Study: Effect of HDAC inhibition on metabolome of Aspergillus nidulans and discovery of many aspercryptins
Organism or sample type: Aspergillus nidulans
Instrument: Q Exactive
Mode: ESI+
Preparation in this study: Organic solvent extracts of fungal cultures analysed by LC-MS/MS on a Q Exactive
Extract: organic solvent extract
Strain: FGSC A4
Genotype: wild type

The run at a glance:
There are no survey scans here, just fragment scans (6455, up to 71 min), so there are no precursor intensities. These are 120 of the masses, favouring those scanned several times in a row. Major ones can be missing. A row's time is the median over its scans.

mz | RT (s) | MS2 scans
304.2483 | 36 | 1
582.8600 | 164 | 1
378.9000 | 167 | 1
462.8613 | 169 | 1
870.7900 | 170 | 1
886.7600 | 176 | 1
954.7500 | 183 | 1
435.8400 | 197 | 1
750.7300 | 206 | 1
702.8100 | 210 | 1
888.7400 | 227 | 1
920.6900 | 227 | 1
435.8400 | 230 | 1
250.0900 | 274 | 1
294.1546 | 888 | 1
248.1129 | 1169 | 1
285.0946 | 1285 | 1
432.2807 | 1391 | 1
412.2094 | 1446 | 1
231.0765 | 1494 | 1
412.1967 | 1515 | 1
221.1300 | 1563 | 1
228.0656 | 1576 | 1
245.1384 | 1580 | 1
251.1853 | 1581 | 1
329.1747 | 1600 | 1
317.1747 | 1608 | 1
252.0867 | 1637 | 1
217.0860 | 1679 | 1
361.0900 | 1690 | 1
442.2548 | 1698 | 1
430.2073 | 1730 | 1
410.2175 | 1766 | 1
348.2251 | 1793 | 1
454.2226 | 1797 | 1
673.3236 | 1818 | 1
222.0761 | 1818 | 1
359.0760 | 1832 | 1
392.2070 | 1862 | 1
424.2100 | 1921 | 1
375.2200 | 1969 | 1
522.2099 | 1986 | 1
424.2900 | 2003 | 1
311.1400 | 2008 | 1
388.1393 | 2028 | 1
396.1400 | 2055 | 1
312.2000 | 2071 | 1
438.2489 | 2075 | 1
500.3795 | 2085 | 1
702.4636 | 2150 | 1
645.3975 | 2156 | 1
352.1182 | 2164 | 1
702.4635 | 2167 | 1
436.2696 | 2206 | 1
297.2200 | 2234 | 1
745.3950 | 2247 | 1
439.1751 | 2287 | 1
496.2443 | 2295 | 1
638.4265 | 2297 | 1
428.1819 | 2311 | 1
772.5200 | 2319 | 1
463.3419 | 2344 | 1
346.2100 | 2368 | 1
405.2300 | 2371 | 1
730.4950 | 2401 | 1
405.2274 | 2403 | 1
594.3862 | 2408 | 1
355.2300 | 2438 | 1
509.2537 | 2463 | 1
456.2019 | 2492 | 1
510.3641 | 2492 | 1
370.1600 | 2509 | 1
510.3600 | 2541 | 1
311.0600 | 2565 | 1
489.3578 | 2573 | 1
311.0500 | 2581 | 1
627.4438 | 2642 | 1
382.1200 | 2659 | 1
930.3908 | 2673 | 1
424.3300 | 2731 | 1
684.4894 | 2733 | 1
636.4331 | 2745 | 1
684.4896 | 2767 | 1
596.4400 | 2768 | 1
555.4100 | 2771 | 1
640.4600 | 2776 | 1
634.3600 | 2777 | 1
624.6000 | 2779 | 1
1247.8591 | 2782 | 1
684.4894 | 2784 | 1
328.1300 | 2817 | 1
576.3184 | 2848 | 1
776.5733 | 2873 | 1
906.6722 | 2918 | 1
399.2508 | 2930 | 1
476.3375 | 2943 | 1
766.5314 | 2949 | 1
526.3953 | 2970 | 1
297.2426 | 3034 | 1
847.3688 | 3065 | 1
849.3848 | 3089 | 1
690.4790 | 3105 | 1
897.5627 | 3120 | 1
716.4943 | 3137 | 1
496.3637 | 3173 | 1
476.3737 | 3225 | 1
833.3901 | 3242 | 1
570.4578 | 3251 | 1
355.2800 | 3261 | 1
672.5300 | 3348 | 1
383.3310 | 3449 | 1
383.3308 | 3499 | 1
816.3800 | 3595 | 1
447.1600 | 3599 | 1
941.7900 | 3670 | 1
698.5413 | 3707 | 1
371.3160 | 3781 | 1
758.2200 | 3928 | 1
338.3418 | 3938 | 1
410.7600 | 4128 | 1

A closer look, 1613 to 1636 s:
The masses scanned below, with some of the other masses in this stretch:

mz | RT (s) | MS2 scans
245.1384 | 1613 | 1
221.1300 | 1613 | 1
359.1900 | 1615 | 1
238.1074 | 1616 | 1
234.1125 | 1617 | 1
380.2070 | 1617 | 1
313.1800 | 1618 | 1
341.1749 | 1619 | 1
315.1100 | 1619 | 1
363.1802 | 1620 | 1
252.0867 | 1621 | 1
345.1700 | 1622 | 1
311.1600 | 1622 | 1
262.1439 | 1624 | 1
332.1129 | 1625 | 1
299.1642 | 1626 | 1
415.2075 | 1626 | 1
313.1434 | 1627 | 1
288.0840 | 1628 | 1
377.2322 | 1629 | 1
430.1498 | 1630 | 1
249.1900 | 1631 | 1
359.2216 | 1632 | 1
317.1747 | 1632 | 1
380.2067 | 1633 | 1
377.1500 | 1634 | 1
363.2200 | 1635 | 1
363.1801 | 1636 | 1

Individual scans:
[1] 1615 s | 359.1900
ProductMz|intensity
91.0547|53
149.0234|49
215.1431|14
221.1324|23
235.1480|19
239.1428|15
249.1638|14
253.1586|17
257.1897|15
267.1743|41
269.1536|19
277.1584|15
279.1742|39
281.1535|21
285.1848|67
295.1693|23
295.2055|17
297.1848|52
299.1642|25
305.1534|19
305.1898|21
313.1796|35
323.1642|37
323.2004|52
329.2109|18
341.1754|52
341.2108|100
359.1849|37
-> By mass alone: 91.0547 C7H7+. Formula: undetermined. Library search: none.

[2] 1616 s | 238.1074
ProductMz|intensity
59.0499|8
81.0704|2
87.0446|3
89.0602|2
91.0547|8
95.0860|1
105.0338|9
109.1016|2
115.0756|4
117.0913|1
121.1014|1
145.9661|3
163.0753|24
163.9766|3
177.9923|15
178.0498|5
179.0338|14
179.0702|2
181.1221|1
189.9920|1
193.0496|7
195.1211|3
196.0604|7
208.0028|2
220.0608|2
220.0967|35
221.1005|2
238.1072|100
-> Ion formula C12H16NO4+; adduct and structure open. Confidence 1.00.
Peaks: 59.0499: C3H7O+ | 81.0704: C6H9+ | 87.0446: C4H7O2+ | 89.0602: C4H9O2+ | 91.0547: C7H7+ | 105.0338: C7H5O+ | 109.1016: C8H13+ | 115.0756: C6H11O2+ | 117.0913: C6H13O2+ | 121.1014: C9H13+ | 163.0753: C10H11O2+ (C2H5NO2 lost) | 178.0498: C9H8NO3+ (C3H8O lost) | 179.0338: C9H7O4+ (C3H9N lost) | 179.0702: C10H11O3+ (C2H5NO lost) | 193.0496: C10H9O4+ (C2H7N lost) | 196.0604: C9H10NO4+ (C3H6 lost) | 220.0967: C12H14NO3+ (H2O lost) | 238.1072: C12H16NO4+ precursor

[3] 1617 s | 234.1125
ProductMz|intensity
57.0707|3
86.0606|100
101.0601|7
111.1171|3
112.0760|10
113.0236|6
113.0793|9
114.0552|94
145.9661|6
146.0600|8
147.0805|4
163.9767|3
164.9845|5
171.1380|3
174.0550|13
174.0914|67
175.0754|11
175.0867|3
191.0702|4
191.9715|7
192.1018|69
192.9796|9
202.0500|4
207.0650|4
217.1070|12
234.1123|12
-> Ion C13H16NO3+, likely [M+H]+ of C13H15NO3; structure open. Confidence 0.98.
Peaks: 86.0606: C4H8NO+ | 101.0601: C5H9O2+ | 112.0760: C6H10NO+ | 113.0236: C5H5O3+ | 114.0552: C5H8NO2+ | 146.0600: C9H8NO+ (C4H8O2 lost) | 174.0550: C10H8NO2+ (C3H8O lost) | 174.0914: C11H12NO+ (C2H4O2 lost) | 175.0754: C11H11O2+ (C2H5NO lost) | 192.1018: C11H14NO2+ (C2H2O lost) | 234.1123: C13H16NO3+ precursor

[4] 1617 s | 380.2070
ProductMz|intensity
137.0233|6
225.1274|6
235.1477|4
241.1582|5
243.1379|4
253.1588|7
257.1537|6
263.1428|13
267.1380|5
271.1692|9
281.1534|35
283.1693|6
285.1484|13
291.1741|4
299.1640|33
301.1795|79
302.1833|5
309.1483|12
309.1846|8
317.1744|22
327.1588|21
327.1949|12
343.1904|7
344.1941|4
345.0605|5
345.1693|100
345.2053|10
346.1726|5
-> Ion C20H30NO6+, likely [M+NH4]+ of C20H26O6; structure open. Confidence 0.99.
Peaks: 137.0233: C7H5O3+ | 235.1477: C18H19+ | 241.1582: C17H21O+ | 243.1379: C16H19O2+ | 253.1588: C18H21O+ | 257.1537: C17H21O2+ | 263.1428: C19H19O+ | 267.1380: C18H19O2+ | 271.1692: C18H23O2+ | 281.1534: C19H21O2+ | 283.1693: C19H23O2+ | 285.1484: C18H21O3+ | 299.1640: C19H23O3+ | 301.1795: C19H25O3+ (CH5NO3 lost) | 309.1483: C20H21O3+ | 317.1744: C19H25O4+ (CH5NO2 lost) | 327.1588: C20H23O4+ (2 H2O + NH3 lost) | 345.1693: C20H25O5+ (H2O + NH3 lost)

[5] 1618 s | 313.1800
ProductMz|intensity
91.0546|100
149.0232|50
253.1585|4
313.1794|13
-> Ion formula C20H25O3+; adduct and structure open. Confidence 1.00.
Peaks: 91.0546: C7H7+ | 149.0232: C8H5O3+ | 313.1794: C20H25O3+ precursor

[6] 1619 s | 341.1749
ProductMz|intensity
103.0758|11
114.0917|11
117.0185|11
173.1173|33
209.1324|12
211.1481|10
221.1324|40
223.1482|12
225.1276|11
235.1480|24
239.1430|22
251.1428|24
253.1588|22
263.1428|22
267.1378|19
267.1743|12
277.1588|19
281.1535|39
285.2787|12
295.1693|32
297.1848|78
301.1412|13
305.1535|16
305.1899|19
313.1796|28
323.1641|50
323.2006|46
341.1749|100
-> Ion formula C21H25O4+; adduct and structure open. Confidence 1.00.
Peaks: 103.0758: C5H11O2+ | 117.0185: C4H5O4+ | 173.1173: C9H17O3+ | 209.1324: C16H17+ | 211.1481: C16H19+ | 221.1324: C17H17+ | 223.1482: C17H19+ | 225.1276: C16H17O+ | 235.1480: C18H19+ | 239.1430: C17H19O+ | 251.1428: C18H19O+ (C3H6O3 lost) | 253.1588: C18H21O+ (C3H4O3 lost) | 263.1428: C19H19O+ (C2H6O3 lost) | 267.1378: C18H19O2+ (C3H6O2 lost) | 267.1743: C19H23O+ (C2H2O3 lost) | 277.1588: C20H21O+ (CH2O2 + H2O lost) | 281.1535: C19H21O2+ (C2H4O2 lost) | 295.1693: C20H23O2+ (CH2O2 lost) | 297.1848: C20H25O2+ (CO2 lost) | 305.1535: C21H21O2+ (2 H2O lost) | 313.1796: C20H25O3+ (CO lost) | 323.1641: C21H23O3+ (H2O lost) | 341.1749: C21H25O4+ precursor

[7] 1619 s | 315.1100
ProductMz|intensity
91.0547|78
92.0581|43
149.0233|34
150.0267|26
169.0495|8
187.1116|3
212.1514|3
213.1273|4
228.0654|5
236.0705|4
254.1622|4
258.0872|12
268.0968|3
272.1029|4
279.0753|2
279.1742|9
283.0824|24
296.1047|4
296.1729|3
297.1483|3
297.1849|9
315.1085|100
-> By mass alone: 91.0547 C7H7+. Tentative formulas, best first: C15H15N4O4+, score 0.10. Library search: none.

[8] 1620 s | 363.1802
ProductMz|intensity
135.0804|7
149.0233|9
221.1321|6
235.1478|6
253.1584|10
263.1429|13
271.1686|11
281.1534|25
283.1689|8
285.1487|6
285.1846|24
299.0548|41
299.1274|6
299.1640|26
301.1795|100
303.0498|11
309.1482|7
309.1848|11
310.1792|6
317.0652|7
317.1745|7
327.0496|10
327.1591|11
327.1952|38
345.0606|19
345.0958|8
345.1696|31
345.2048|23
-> Appears at about the same time as scan 4, and together they fit one molecule, C20H26O6, as [M+NH4]+ there and [M+H]+ here. The ion is then C20H27O6+.
Peaks: 135.0804: C9H11O+ | 149.0233: C8H5O3+ | 221.1321: C17H17+ | 235.1478: C18H19+ | 253.1584: C18H21O+ | 263.1429: C19H19O+ | 271.1686: C18H23O2+ (C2H4O4 lost) | 281.1534: C19H21O2+ | 283.1689: C19H23O2+ (CH4O4 lost) | 285.1487: C18H21O3+ (C2H6O3 lost) | 285.1846: C19H25O2+ (CH2O4 lost) | 299.1274: C18H19O4+ | 299.1640: C19H23O3+ (CH2O2 + H2O lost) | 301.1795: C19H25O3+ (CH2O3 lost) | 309.1482: C20H21O3+ (3 H2O lost) | 317.1745: C19H25O4+ (CH2O2 lost) | 327.1591: C20H23O4+ (2 H2O lost) | 345.1696: C20H25O5+ (H2O lost)

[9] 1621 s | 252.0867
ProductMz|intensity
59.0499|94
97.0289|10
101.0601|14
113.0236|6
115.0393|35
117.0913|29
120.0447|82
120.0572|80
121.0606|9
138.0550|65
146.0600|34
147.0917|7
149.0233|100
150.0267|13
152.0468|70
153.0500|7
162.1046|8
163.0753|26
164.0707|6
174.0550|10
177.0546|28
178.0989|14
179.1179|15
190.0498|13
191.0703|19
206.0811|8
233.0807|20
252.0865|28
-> Ion C12H14NO5+, likely [M+H]+ of C12H13NO5; structure open. Confidence 0.94.
Peaks: 59.0499: C3H7O+ | 97.0289: C5H5O2+ | 101.0601: C5H9O2+ | 113.0236: C5H5O3+ | 115.0393: C5H7O3+ | 120.0447: C7H6NO+ | 120.0572: C8H8O+• | 138.0550: C7H8NO2+ | 146.0600: C9H8NO+ | 149.0233: C8H5O3+ | 152.0468: C8H8O3+• | 163.0753: C10H11O2+ (C2H3NO3 lost) | 164.0707: C9H10NO2+ (C3H4O3 lost) | 174.0550: C10H8NO2+ (C2H6O3 lost) | 177.0546: C10H9O3+ (C2H5NO2 lost) | 178.0989: C11H14O2+• | 190.0498: C10H8NO3+ (C2H6O2 lost) | 191.0703: C11H11O3+ (CH3NO2 lost) | 206.0811: C11H12NO3+ (CH2O2 lost) | 252.0865: C12H14NO5+ precursor

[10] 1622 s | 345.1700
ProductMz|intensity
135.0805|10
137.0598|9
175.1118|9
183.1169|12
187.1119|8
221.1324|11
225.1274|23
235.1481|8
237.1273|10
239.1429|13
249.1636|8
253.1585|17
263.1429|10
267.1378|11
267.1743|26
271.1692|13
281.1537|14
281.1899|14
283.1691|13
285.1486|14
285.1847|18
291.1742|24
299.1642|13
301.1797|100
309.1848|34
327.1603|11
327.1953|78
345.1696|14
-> Ion formula C20H25O5+; adduct and structure open. Confidence 1.00.
Peaks: 135.0805: C9H11O+ | 137.0598: C8H9O2+ | 175.1118: C12H15O+ | 183.1169: C14H15+ | 187.1119: C13H15O+ | 221.1324: C17H17+ | 225.1274: C16H17O+ | 235.1481: C18H19+ | 237.1273: C17H17O+ | 239.1429: C17H19O+ | 249.1636: C19H21+ (CH4O5 lost) | 253.1585: C18H21O+ (C2H4O4 lost) | 263.1429: C19H19O+ | 267.1378: C18H19O2+ (C2H6O3 lost) | 267.1743: C19H23O+ (CH2O4 lost) | 271.1692: C18H23O2+ (C2H2O3 lost) | 281.1537: C19H21O2+ (CH2O2 + H2O lost) | 283.1691: C19H23O2+ (CH2O3 lost) | 285.1486: C18H21O3+ (C2H4O2 lost) | 299.1642: C19H23O3+ (CH2O2 lost) | 301.1797: C19H25O3+ (CO2 lost) | 327.1603: C20H23O4+ (H2O lost) | 345.1696: C20H25O5+ precursor

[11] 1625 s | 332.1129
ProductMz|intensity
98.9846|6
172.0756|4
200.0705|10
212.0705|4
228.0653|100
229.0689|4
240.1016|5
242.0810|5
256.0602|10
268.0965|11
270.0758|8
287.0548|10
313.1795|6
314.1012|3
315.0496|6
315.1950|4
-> Ion formula C17H18NO6+; adduct and structure open. Confidence 0.91.
Peaks: 172.0756: C11H10NO+ | 200.0705: C12H10NO2+ | 212.0705: C13H10NO2+ | 228.0653: C13H10NO3+ | 240.1016: C15H14NO2+ (C2H4O4 lost) | 242.0810: C14H12NO3+ (C3H6O3 lost) | 256.0602: C14H10NO4+ (C3H8O2 lost) | 268.0965: C16H14NO3+ (CH2O2 + H2O lost) | 270.0758: C15H12NO4+ (C2H6O2 lost) | 287.0548: C15H11O6+ (C2H7N lost)

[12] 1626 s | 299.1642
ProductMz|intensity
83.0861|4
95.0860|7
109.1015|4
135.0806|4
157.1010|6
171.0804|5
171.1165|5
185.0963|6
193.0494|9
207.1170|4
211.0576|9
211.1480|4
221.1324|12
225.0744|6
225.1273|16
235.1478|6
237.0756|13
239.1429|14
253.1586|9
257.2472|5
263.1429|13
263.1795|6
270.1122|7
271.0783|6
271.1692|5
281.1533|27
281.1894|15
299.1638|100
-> Ion formula C19H23O3+; adduct and structure open. Confidence 1.00.
Peaks: 83.0861: C6H11+ | 95.0860: C7H11+ | 109.1015: C8H13+ | 135.0806: C9H11O+ | 157.1010: C12H13+ | 171.0804: C12H11O+ | 171.1165: C13H15+ | 185.0963: C13H13O+ | 207.1170: C16H15+ (C3H8O3 lost) | 211.1480: C16H19+ (C3H4O3 lost) | 221.1324: C17H17+ (C2H6O3 lost) | 225.1273: C16H17O+ (C3H6O2 lost) | 235.1478: C18H19+ (CH2O2 + H2O lost) | 239.1429: C17H19O+ (C2H4O2 lost) | 253.1586: C18H21O+ (CH2O2 lost) | 263.1429: C19H19O+ (2 H2O lost) | 271.1692: C18H23O2+ (CO lost) | 281.1533: C19H21O2+ (H2O lost) | 299.1638: C19H23O3+ precursor

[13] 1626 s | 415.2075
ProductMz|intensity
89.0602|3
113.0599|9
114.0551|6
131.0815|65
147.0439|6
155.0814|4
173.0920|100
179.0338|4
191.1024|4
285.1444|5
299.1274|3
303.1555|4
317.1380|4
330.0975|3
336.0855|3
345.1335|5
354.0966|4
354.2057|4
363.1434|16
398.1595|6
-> Tentative composition C19H31N2O8+. Confidence 0.65.
Peaks: 113.0599: C6H9O2+ | 114.0551: C5H8NO2+ | 131.0815: C5H11N2O2+ | 147.0439: C9H7O2+ | 155.0814: C7H11N2O2+ | 173.0920: C7H13N2O3+ | 285.1444: C13H21N2O5+ | 317.1380: C18H21O5+

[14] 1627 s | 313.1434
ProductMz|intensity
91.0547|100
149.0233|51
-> Ion formula C19H21O4+; adduct and structure open. Confidence 1.00.
Peaks: 91.0547: C7H7+ | 149.0233: C8H5O3+

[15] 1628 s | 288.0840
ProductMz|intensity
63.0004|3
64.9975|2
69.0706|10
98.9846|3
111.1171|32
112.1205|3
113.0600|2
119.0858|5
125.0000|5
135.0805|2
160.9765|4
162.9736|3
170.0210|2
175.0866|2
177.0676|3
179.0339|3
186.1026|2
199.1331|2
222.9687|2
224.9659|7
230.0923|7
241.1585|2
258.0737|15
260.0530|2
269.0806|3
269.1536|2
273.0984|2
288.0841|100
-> Ion C13H15NNaO5+, likely [M+Na]+ of C13H15NO5; structure open.

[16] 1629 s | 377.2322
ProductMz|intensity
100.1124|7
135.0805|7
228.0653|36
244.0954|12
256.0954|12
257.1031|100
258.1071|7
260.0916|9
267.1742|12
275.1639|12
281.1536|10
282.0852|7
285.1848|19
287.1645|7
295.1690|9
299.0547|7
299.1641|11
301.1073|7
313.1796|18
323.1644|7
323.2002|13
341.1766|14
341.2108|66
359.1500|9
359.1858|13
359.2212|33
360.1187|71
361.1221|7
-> Ion C22H33O5+, likely [M+H]+ of C22H32O5; structure open. Some main peaks are unassigned, so the spectrum may be mixed.

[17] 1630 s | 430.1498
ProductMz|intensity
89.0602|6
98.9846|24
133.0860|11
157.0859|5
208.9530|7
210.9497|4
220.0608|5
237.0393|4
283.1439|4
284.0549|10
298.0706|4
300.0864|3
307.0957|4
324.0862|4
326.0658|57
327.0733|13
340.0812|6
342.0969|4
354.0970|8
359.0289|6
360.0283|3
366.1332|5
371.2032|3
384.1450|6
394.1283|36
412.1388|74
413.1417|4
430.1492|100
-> Ion C22H24NO8+, likely [M+H]+ of C22H23NO8; structure open. Confidence 0.85.
Peaks: 89.0602: C4H9O2+ | 133.0860: C6H13O3+ | 157.0859: C8H13O3+ | 220.0608: C11H10NO4+ | 237.0393: C11H9O6+ | 284.0549: C15H10NO5+ | 298.0706: C16H12NO5+ | 300.0864: C16H14NO5+ | 324.0862: C18H14NO5+ | 326.0658: C17H12NO6+ | 327.0733: C17H13NO6+• | 340.0812: C18H14NO6+ (C4H10O2 lost) | 342.0969: C18H16NO6+ (C4H8O2 lost) | 354.0970: C19H16NO6+ (C3H8O2 lost) | 366.1332: C21H20NO5+ (CH2O2 + H2O lost) | 384.1450: C21H22NO6+ (CH2O2 lost) | 394.1283: C22H20NO6+ (2 H2O lost) | 412.1388: C22H22NO7+ (H2O lost) | 430.1492: C22H24NO8+ precursor

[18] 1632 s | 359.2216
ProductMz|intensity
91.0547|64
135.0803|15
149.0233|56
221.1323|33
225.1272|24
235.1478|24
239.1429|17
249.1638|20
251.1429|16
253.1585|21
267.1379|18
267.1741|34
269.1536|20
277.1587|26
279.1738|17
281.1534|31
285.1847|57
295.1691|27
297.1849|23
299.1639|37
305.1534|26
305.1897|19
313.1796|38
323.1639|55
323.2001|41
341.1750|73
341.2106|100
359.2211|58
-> Ion formula C22H31O4+; adduct and structure open. This ion alone may not settle the call. Confidence 0.90.
Peaks: 91.0547: C7H7+ | 135.0803: C9H11O+ | 149.0233: C8H5O3+ | 225.1272: C16H17O+ | 239.1429: C17H19O+ | 249.1638: C19H21+ | 253.1585: C18H21O+ | 267.1741: C19H23O+ (C3H8O3 lost) | 269.1536: C18H21O2+ (C4H10O2 lost) | 277.1587: C20H21O+ | 279.1738: C20H23O+ | 281.1534: C19H21O2+ | 285.1847: C19H25O2+ (C3H6O2 lost) | 295.1691: C20H23O2+ | 297.1849: C20H25O2+ (C2H6O2 lost) | 299.1639: C19H23O3+ (C3H8O lost) | 305.1897: C22H25O+ (3 H2O lost) | 313.1796: C20H25O3+ (C2H6O lost) | 323.2001: C22H27O2+ (2 H2O lost) | 341.2106: C22H29O3+ (H2O lost) | 359.2211: C22H31O4+ precursor

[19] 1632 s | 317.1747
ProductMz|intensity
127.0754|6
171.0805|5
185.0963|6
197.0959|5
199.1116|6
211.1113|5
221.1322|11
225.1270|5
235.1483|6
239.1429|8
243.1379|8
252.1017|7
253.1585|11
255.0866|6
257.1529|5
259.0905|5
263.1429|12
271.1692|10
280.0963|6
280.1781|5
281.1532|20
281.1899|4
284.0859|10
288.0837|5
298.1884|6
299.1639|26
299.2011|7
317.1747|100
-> Ion formula C19H25O4+; adduct and structure open. Confidence 0.99.
Peaks: 127.0754: C7H11O2+ | 171.0805: C12H11O+ | 185.0963: C13H13O+ | 197.0959: C14H13O+ | 199.1116: C14H15O+ | 211.1113: C15H15O+ | 221.1322: C17H17+ | 225.1270: C16H17O+ (C3H8O3 lost) | 235.1483: C18H19+ | 239.1429: C17H19O+ (C2H6O3 lost) | 243.1379: C16H19O2+ (C3H6O2 lost) | 253.1585: C18H21O+ (CH2O2 + H2O lost) | 263.1429: C19H19O+ (3 H2O lost) | 271.1692: C18H23O2+ (CH2O2 lost) | 281.1532: C19H21O2+ (2 H2O lost) | 299.1639: C19H23O3+ (H2O lost) | 317.1747: C19H25O4+ precursor

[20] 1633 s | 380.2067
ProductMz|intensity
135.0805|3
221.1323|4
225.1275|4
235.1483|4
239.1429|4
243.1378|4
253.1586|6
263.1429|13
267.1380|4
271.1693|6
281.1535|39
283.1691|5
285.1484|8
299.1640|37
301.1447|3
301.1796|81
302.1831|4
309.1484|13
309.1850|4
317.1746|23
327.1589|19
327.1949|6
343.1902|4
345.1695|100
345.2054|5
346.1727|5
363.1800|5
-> Ion C20H30NO6+, likely [M+NH4]+ of C20H26O6; structure open. Confidence 0.99.
Peaks: 221.1323: C17H17+ | 235.1483: C18H19+ | 243.1378: C16H19O2+ | 253.1586: C18H21O+ | 263.1429: C19H19O+ | 271.1693: C18H23O2+ | 281.1535: C19H21O2+ | 283.1691: C19H23O2+ | 285.1484: C18H21O3+ | 299.1640: C19H23O3+ | 301.1796: C19H25O3+ (CH5NO3 lost) | 309.1484: C20H21O3+ | 317.1746: C19H25O4+ (CH5NO2 lost) | 327.1589: C20H23O4+ (2 H2O + NH3 lost) | 345.1695: C20H25O5+ (H2O + NH3 lost) | 363.1800: C20H27O6+ (NH3 lost)

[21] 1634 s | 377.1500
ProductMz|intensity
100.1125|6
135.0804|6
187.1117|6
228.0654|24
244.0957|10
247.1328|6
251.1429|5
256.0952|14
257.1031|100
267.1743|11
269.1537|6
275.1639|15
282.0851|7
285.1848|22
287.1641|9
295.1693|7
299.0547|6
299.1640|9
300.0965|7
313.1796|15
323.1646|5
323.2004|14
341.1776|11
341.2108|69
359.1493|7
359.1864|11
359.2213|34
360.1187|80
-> Reads as calcium adduct ion (CaC16H28NO5Na+). Confidence 0.52.

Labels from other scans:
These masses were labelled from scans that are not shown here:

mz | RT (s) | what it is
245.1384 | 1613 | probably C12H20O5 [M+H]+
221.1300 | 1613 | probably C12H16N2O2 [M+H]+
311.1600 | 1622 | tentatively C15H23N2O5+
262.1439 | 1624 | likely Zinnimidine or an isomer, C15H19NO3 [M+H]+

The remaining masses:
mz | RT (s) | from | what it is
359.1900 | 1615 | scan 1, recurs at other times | unassigned (perhaps background, or a peak's tail)
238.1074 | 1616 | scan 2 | C12H16NO4+
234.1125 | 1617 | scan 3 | probably C13H15NO3 [M+H]+
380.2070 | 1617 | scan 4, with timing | probably [M+NH4]+ of the molecule that gives 363.1802 (C20H26O6)
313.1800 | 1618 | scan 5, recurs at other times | C20H25O3+ (perhaps background, or a peak's tail)
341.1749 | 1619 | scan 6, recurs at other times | C21H25O4+ (perhaps background, or a peak's tail)
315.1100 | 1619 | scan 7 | unassigned
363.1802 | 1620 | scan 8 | probably C20H26O6 [M+H]+
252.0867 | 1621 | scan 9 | probably C12H13NO5 [M+H]+
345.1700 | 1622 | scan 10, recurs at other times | C20H25O5+ (perhaps background, or a peak's tail)
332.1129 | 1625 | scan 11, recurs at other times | C17H18NO6+ (perhaps background, or a peak's tail)
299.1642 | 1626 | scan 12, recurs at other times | C19H23O3+ (perhaps background, or a peak's tail)
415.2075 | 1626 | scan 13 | tentatively C19H31N2O8+
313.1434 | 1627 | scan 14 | C19H21O4+
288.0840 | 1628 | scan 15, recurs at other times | probably C13H15NO5 [M+Na]+ (perhaps background, or a peak's tail)
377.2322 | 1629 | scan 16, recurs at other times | probably C22H32O5 [M+H]+ (the spectrum may be mixed) (perhaps background, or a peak's tail)
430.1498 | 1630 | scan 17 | probably C22H23NO8 [M+H]+
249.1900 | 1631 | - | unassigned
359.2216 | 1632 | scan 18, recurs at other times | probably C22H31O4+ (perhaps background, or a peak's tail)
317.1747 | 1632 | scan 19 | C19H25O4+
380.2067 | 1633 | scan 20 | probably C20H26O6 [M+NH4]+
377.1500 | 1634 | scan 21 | probably a calcium adduct ion
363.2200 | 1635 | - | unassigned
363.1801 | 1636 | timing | probably [M+H]+ of the molecule that gives 380.2067 (C20H26O6)

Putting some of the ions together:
- At 1620 s, 2 masses probably come from one molecule, C20H26O6: 363.1802 [M+H]+ and 380.2070 [M+NH4]+.
- At 1633 s, 2 masses probably come from one molecule, C20H26O6: 380.2067 [M+NH4]+ and 363.1801 [M+H]+.